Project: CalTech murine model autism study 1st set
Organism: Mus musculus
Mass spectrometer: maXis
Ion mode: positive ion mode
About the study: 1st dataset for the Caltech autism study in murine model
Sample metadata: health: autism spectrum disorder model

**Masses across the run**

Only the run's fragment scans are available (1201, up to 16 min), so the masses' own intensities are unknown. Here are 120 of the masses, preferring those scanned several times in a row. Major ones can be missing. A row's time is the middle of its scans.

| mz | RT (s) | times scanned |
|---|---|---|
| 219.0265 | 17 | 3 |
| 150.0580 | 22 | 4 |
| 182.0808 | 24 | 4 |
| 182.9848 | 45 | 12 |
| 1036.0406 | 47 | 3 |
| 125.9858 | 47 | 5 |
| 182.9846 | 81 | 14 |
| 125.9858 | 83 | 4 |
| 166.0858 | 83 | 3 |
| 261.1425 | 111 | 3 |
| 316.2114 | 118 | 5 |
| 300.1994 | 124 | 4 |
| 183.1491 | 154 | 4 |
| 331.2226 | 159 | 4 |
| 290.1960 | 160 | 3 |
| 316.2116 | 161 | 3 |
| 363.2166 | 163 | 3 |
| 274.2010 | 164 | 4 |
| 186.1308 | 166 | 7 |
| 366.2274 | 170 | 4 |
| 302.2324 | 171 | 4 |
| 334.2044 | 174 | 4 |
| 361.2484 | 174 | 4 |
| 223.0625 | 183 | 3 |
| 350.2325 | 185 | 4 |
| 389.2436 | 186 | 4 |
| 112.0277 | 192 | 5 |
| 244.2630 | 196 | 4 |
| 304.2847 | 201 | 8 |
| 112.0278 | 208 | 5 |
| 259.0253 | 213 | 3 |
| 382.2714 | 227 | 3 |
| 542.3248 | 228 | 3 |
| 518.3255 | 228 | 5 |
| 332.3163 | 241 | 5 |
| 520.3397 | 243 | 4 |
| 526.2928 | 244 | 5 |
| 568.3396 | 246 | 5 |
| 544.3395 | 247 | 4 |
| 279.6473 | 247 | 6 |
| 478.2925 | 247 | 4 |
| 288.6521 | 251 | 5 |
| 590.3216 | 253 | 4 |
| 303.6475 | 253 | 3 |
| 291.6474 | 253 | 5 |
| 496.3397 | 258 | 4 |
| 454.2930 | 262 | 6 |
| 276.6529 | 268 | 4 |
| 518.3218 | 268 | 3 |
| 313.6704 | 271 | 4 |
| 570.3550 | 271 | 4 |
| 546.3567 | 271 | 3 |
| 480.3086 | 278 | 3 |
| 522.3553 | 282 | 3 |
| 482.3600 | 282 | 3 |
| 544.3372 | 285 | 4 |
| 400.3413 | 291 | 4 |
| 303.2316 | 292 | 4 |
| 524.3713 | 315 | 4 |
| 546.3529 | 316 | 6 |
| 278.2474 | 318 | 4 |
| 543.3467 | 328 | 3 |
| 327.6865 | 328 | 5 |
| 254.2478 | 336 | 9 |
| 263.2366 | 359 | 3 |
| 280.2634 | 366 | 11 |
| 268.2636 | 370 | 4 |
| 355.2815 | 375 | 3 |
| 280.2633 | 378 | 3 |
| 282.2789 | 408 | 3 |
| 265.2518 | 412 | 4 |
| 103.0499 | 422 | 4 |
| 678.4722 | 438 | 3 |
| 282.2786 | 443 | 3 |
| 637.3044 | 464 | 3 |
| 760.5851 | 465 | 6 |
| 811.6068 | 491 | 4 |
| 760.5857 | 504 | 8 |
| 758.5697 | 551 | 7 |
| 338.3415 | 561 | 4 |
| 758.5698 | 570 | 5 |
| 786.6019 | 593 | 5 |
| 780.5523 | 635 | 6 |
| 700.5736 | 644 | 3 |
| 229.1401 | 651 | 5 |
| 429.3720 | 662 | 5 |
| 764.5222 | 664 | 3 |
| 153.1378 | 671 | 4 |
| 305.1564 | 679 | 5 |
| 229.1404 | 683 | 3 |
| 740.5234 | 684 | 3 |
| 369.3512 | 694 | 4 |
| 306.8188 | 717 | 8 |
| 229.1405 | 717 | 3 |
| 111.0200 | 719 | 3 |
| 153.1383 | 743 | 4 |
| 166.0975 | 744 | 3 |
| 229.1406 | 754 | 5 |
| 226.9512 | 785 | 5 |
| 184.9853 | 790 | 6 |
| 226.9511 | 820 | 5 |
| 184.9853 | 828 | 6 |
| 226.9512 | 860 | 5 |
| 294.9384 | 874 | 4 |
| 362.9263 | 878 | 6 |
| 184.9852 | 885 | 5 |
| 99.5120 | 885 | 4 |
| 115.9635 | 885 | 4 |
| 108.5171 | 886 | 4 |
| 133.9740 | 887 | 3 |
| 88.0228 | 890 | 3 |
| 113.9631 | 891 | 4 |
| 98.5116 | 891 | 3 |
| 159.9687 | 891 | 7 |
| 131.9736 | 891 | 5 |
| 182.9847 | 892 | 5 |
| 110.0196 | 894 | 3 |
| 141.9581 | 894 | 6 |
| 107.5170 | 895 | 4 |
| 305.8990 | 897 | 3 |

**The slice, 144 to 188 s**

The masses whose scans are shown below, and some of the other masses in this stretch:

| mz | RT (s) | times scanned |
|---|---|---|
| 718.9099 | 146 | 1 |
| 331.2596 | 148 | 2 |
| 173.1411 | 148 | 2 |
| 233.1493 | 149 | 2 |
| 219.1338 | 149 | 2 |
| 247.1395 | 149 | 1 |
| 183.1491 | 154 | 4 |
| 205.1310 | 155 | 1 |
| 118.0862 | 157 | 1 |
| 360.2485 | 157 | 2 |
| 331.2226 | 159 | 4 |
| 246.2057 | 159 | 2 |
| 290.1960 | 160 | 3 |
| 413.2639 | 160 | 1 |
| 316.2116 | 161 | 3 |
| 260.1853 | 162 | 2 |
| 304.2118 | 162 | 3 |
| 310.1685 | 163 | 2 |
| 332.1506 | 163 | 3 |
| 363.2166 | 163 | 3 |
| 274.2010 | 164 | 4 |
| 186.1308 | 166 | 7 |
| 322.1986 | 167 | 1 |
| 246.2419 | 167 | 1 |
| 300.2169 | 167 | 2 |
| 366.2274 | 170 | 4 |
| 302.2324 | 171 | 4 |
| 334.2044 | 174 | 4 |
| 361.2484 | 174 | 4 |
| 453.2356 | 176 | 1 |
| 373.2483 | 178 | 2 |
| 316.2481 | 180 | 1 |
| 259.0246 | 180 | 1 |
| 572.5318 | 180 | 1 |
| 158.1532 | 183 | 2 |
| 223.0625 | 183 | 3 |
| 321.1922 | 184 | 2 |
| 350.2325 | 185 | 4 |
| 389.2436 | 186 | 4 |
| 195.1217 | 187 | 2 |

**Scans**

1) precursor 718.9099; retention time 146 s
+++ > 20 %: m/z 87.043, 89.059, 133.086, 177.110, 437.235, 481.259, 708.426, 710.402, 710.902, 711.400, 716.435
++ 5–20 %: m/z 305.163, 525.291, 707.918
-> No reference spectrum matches. Formula: undetermined. Low-mass fragments fit 133.086 C6H13O3+. Possible markers: 133.086 (polyethylene glycol unit).

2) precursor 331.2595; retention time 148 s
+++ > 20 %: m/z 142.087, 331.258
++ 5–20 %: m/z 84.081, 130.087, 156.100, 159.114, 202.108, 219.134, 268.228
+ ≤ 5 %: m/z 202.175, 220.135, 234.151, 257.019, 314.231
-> Likely formula C17H34N2O4 ([M+H]+, ion C17H35N2O4+). This scan alone may not settle the call.
Fragment ions: 84.081 C5H10N+ | 130.087 C6H12NO2+ | 142.087 C7H12NO2+ | 202.108 C9H16NO4+ | 219.134 C9H19N2O4+ | 331.258 C17H35N2O4+ precursor

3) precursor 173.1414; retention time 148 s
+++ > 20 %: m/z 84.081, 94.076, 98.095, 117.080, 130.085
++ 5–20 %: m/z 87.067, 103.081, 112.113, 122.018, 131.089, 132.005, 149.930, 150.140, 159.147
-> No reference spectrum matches. Formula: undetermined. Precursor loses C4H8 to 117.080. Low-mass fragments fit 84.081 C5H10N+. Possible markers: 84.081 (lysine or pipecolate immonium).

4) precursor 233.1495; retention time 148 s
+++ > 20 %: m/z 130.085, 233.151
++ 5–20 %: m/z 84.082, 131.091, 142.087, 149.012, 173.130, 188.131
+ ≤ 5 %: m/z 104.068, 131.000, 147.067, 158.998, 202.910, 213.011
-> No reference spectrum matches. Formula: undetermined. Precursor loses C3H9NO2 to 142.087.

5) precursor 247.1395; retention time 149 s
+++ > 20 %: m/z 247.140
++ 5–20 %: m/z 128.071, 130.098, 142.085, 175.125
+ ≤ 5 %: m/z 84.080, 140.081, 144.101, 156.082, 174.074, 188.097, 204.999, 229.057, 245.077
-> Ion formula C9H19N4O4+; adduct and structure open. This scan alone may not settle the call.

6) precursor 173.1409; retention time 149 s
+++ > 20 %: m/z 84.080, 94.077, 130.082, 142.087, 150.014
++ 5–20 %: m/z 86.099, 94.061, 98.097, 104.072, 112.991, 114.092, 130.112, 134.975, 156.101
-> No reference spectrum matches. Formula: undetermined. Low-mass fragments fit 84.080 C5H10N+. Possible markers: 84.080 (lysine or pipecolate immonium).

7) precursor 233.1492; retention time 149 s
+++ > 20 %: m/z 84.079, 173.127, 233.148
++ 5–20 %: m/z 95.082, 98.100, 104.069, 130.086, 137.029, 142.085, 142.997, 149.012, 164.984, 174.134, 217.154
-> Ion formula C10H21N2O4+; adduct and structure open. This scan alone may not settle the call.

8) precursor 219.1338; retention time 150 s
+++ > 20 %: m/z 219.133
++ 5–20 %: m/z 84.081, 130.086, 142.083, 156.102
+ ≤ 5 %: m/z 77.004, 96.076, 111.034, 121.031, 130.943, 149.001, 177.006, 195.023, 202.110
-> Likely formula C9H18N2O4 ([M+H]+, ion C9H19N2O4+).

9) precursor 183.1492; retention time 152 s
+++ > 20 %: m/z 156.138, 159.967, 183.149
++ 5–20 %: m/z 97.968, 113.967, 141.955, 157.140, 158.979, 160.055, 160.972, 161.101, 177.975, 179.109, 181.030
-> Ion formula C10H19N2O+; adduct and structure open. This scan alone may not settle the call.

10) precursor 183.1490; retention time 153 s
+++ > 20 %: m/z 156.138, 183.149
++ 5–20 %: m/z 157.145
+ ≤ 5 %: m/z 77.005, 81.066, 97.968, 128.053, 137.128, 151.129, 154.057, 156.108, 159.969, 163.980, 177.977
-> Likely formula C10H18N2O ([M+H]+, ion C10H19N2O+). This scan alone may not settle the call.
Fragment ions: 156.138 C9H18NO+ (HCN lost) | 183.149 C10H19N2O+ precursor

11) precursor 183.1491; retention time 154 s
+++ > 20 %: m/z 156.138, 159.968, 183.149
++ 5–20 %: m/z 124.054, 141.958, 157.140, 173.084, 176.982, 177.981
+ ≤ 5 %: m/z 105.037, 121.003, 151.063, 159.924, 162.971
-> Likely formula C10H18N2O ([M+H]+, ion C10H19N2O+). This scan alone may not settle the call.
Fragment ions: 156.138 C9H18NO+ (HCN lost) | 183.149 C10H19N2O+ precursor

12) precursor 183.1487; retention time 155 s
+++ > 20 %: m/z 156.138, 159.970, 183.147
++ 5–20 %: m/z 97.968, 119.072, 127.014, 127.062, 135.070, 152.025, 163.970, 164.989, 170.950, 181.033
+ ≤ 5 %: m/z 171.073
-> Best ion formula, uncertain: C10H19N2O+.

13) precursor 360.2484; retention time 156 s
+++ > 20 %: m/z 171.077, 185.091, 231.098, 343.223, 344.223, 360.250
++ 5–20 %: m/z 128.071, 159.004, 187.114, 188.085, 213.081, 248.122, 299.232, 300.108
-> Best ion formula, uncertain: C17H34N3O5+. This scan alone may not settle the call.

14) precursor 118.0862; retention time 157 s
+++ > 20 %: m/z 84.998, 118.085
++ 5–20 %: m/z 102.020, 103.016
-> Best ion formula, uncertain: C5H12NO2+.

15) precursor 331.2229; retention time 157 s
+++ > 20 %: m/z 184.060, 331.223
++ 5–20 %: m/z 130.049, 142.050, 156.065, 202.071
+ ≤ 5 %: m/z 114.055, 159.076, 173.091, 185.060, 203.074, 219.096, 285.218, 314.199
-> Likely formula C16H30N2O5 ([M+H]+, ion C16H31N2O5+). Class: Carboxylic acids and derivatives.
Ranked candidates for C16H30N2O5 [M+H]+: 10% CCCCC(CC)COC(=O)CCNC(CCC(N)=O)C(=O)O (in silico) | 3% CCCCCCCCOC(=O)CCNC(CCC(N)=O)C(=O)O (in silico) | 87% none of these
Fragment ions: 114.055 C5H8NO2+ | 130.049 C5H8NO3+ | 142.050 C6H8NO3+ | 156.065 C7H10NO3+ | 159.076 C6H11N2O3+ | 173.091 C7H13N2O3+ | 202.071 C8H12NO5+ | 219.096 C8H15N2O5+ | 331.223 C16H31N2O5+ precursor

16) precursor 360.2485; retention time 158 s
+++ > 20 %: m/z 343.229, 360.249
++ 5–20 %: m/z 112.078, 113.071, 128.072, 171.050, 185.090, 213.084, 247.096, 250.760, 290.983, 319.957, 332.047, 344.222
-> Best ion formula, uncertain: C17H34N3O5+. This scan alone may not settle the call.

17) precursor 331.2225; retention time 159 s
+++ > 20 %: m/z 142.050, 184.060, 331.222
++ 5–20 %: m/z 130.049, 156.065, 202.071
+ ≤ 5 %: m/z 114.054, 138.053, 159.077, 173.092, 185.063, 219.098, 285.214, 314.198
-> Best ion formula, uncertain: C16H31N2O5+. This ion alone may not settle the call.
Fragment ions: 114.054 C5H8NO2+ | 130.049 C5H8NO3+ | 142.050 C6H8NO3+ | 156.065 C7H10NO3+ | 159.077 C6H11N2O3+ | 173.092 C7H13N2O3+ | 202.071 C8H12NO5+ | 331.222 C16H31N2O5+ precursor

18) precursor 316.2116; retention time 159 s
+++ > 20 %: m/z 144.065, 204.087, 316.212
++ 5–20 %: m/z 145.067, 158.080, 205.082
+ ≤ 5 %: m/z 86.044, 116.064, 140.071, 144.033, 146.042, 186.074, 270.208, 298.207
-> Ion formula C16H30NO5+; adduct and structure open. This scan alone may not settle the call.
Fragment ions: 144.065 C6H10NO3+ | 158.080 C7H12NO3+ | 204.087 C8H14NO5+ | 316.212 C16H30NO5+ precursor

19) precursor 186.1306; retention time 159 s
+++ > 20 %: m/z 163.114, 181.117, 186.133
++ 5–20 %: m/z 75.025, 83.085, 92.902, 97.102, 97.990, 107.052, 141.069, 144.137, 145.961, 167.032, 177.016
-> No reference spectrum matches. Formula: undetermined. Low-mass fragments fit 83.085 C6H11+.

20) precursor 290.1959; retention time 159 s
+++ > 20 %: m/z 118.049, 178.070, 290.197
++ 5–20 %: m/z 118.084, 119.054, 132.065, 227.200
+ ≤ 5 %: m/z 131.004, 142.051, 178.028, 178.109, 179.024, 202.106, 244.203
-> Likely formula C14H27NO5 ([M+H]+, ion C14H28NO5+).
Fragment ions: 118.049 C4H8NO3+ | 132.065 C5H10NO3+ | 178.070 C6H12NO5+ | 290.197 C14H28NO5+ precursor

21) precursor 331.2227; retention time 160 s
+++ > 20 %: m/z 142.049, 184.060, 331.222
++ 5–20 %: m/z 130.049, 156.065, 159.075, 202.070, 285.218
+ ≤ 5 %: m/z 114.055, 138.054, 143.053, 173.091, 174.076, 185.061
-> Best ion formula, uncertain: C16H31N2O5+. This ion alone may not settle the call.
Fragment ions: 114.055 C5H8NO2+ | 130.049 C5H8NO3+ | 138.054 C7H8NO2+ | 142.049 C6H8NO3+ | 156.065 C7H10NO3+ | 159.075 C6H11N2O3+ | 173.091 C7H13N2O3+ | 174.076 C7H12NO4+ | 202.070 C8H12NO5+ | 331.222 C16H31N2O5+ precursor

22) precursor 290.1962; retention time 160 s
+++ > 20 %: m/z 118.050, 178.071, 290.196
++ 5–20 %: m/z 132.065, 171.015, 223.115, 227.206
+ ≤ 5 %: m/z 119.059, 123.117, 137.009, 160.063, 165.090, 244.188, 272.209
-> Likely formula C14H27NO5 ([M+H]+, ion C14H28NO5+).
Fragment ions: 118.050 C4H8NO3+ | 123.117 C9H15+ | 132.065 C5H10NO3+ | 178.071 C6H12NO5+ | 290.196 C14H28NO5+ precursor

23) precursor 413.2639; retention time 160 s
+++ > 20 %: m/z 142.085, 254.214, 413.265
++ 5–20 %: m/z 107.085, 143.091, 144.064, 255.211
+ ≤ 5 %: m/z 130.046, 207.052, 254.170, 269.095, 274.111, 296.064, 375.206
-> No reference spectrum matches. Formula: undetermined. Low-mass fragments fit 107.085 C8H11+.

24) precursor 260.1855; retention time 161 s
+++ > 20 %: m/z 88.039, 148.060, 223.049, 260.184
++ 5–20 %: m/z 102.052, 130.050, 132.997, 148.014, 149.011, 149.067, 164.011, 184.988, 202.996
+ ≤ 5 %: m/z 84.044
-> Best ion formula, uncertain: C13H26NO4+. This scan alone may not settle the call.
Fragment ions: 84.044 C4H6NO+ | 88.039 C3H6NO2+ | 130.050 C5H8NO3+ | 148.060 C5H10NO4+ | 260.184 C13H26NO4+ precursor

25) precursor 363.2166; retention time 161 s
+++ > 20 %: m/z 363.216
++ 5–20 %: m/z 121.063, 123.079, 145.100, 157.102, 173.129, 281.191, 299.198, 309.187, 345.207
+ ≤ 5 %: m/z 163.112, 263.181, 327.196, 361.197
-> Likely formula C21H30O5 ([M+H]+, ion C21H31O5+).

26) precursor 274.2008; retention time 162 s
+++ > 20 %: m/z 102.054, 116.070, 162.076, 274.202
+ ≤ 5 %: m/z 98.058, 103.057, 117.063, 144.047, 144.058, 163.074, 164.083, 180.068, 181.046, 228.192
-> Likely formula C14H27NO4 ([M+H]+, ion C14H28NO4+). This scan alone may not settle the call.
Fragment ions: 102.054 C4H8NO2+ | 116.070 C5H10NO2+ | 162.076 C6H12NO4+ | 274.202 C14H28NO4+ precursor

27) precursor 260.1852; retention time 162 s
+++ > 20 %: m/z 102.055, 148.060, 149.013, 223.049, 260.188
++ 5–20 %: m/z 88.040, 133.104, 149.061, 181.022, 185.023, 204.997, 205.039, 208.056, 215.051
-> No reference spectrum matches. Formula: undetermined. Low-mass fragments fit 148.060 C5H10NO4+, 102.055 C4H8NO2+.

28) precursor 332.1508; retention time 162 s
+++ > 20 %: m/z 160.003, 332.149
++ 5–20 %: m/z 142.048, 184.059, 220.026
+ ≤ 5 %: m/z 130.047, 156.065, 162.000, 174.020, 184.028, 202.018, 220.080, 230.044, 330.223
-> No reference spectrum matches. Formula: undetermined.

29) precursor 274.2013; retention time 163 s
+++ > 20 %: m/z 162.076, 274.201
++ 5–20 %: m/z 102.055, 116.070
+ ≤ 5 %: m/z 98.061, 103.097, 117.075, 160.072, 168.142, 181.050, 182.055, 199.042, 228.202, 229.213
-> Likely formula C14H27NO4 ([M+H]+, ion C14H28NO4+). This scan alone may not settle the call.
Fragment ions: 102.055 C4H8NO2+ | 116.070 C5H10NO2+ | 162.076 C6H12NO4+ | 274.201 C14H28NO4+ precursor

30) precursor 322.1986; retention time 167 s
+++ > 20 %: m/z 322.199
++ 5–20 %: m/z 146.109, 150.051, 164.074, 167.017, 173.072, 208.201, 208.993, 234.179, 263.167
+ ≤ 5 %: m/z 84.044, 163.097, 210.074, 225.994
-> Best ion formula, uncertain: C16H29NNaO4+. This ion alone may not settle the call.

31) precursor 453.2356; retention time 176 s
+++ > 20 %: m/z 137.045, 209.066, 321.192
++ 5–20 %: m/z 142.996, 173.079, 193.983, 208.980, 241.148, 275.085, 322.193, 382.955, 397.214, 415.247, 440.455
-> Likely formula C21H32N4O7 ([M+H]+, ion C21H33N4O7+).
Ranked candidates for C21H32N4O7 [M+H]+: 21% CCCCCCCCOC(=O)CCn1cnc2c(ncn2C2OC(CO)C(O)C2O)c1=O (in silico) | 79% none of these
Fragment ions: 321.192 C16H25N4O3+

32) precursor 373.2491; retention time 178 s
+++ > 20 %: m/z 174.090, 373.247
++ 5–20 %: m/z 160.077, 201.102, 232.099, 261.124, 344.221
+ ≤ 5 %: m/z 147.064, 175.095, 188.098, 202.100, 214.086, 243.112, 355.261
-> Best ion formula, uncertain: C22H33N2O3+. This scan alone may not settle the call.
Fragment ions: 174.090 C11H12NO+ | 201.102 C12H13N2O+ | 214.086 C13H12NO2+ | 243.112 C14H15N2O2+ | 344.221 C21H30NO3+ (CH3N lost) | 373.247 C22H33N2O3+ precursor

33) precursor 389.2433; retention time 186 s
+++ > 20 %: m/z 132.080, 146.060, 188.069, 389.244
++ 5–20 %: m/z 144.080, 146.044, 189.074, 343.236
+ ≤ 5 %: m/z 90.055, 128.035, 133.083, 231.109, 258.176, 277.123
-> Likely formula C22H32N2O4 ([M+H]+, ion C22H33N2O4+). This scan alone may not settle the call.
Ranked candidates for C22H32N2O4 [M+H]+: 34% O=C(CCCCCCCCCCO)NC(Cc1c[nH]c2ccccc12)C(=O)O | 3% CC(O)CCCCCCCCC(=O)NC(Cc1c[nH]c2ccccc12)C(=O)O (in silico) | 63% none of these
Fragment ions: 90.055 C3H8NO2+ | 132.080 C9H10N+ | 144.080 C10H10N+ | 146.044 C5H8NO4+ | 146.060 C9H8NO+ | 188.069 C11H10NO2+

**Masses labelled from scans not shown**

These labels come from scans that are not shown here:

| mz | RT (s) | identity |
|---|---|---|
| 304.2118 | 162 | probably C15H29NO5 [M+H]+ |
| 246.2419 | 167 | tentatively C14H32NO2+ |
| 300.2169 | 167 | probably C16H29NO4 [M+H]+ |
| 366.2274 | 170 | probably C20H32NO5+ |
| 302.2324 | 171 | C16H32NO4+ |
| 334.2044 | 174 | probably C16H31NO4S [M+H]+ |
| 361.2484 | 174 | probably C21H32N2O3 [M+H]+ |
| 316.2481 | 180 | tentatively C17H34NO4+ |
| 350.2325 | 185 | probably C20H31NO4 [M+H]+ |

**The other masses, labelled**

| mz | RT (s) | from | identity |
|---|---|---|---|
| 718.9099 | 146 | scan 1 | unassigned |
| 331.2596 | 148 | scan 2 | probably C17H34N2O4 [M+H]+ |
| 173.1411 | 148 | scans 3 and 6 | unassigned |
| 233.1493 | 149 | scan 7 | probably C10H21N2O4+ |
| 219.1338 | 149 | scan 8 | probably C9H18N2O4 [M+H]+ |
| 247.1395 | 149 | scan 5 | probably C9H19N4O4+ |
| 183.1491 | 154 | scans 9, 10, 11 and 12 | probably C10H18N2O [M+H]+ |
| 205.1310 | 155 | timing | probably [M+Na]+ of the molecule that gives 183.1491 (C10H18N2O) |
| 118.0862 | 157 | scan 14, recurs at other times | tentatively C5H12NO2+ (perhaps background, or a peak's tail) |
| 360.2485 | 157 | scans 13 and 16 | tentatively C17H34N3O5+ |
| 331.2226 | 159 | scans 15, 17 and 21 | probably C16H30N2O5 [M+H]+ |
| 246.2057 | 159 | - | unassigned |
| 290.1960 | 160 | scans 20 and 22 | probably C14H27NO5 [M+H]+ |
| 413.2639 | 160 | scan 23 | unassigned |
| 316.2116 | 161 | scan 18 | probably C16H30NO5+ |
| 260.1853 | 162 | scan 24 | tentatively C13H26NO4+ |
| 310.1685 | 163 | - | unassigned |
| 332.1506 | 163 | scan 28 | unassigned |
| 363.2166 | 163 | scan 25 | probably C21H30O5 [M+H]+ |
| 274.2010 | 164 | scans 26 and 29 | probably C14H27NO4 [M+H]+ |
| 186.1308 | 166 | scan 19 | unassigned |
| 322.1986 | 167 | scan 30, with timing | probably [M+Na]+ of the molecule that gives 300.2169 (C16H29NO4) |
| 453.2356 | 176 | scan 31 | probably C21H32N4O7 [M+H]+ |
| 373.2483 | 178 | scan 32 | tentatively C22H33N2O3+ |
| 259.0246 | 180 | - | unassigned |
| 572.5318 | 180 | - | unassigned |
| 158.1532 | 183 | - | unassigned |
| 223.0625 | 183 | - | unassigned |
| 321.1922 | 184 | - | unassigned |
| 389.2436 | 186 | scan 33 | probably C22H32N2O4 [M+H]+ |
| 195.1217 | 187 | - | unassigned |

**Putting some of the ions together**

- At 154 s, 2 masses probably come from one molecule, C10H18N2O: 183.1491 [M+H]+ and 205.1310 [M+Na]+.
- At 167 s, 2 masses probably come from one molecule, C16H29NO4: 300.2169 [M+H]+ and 322.1986 [M+Na]+.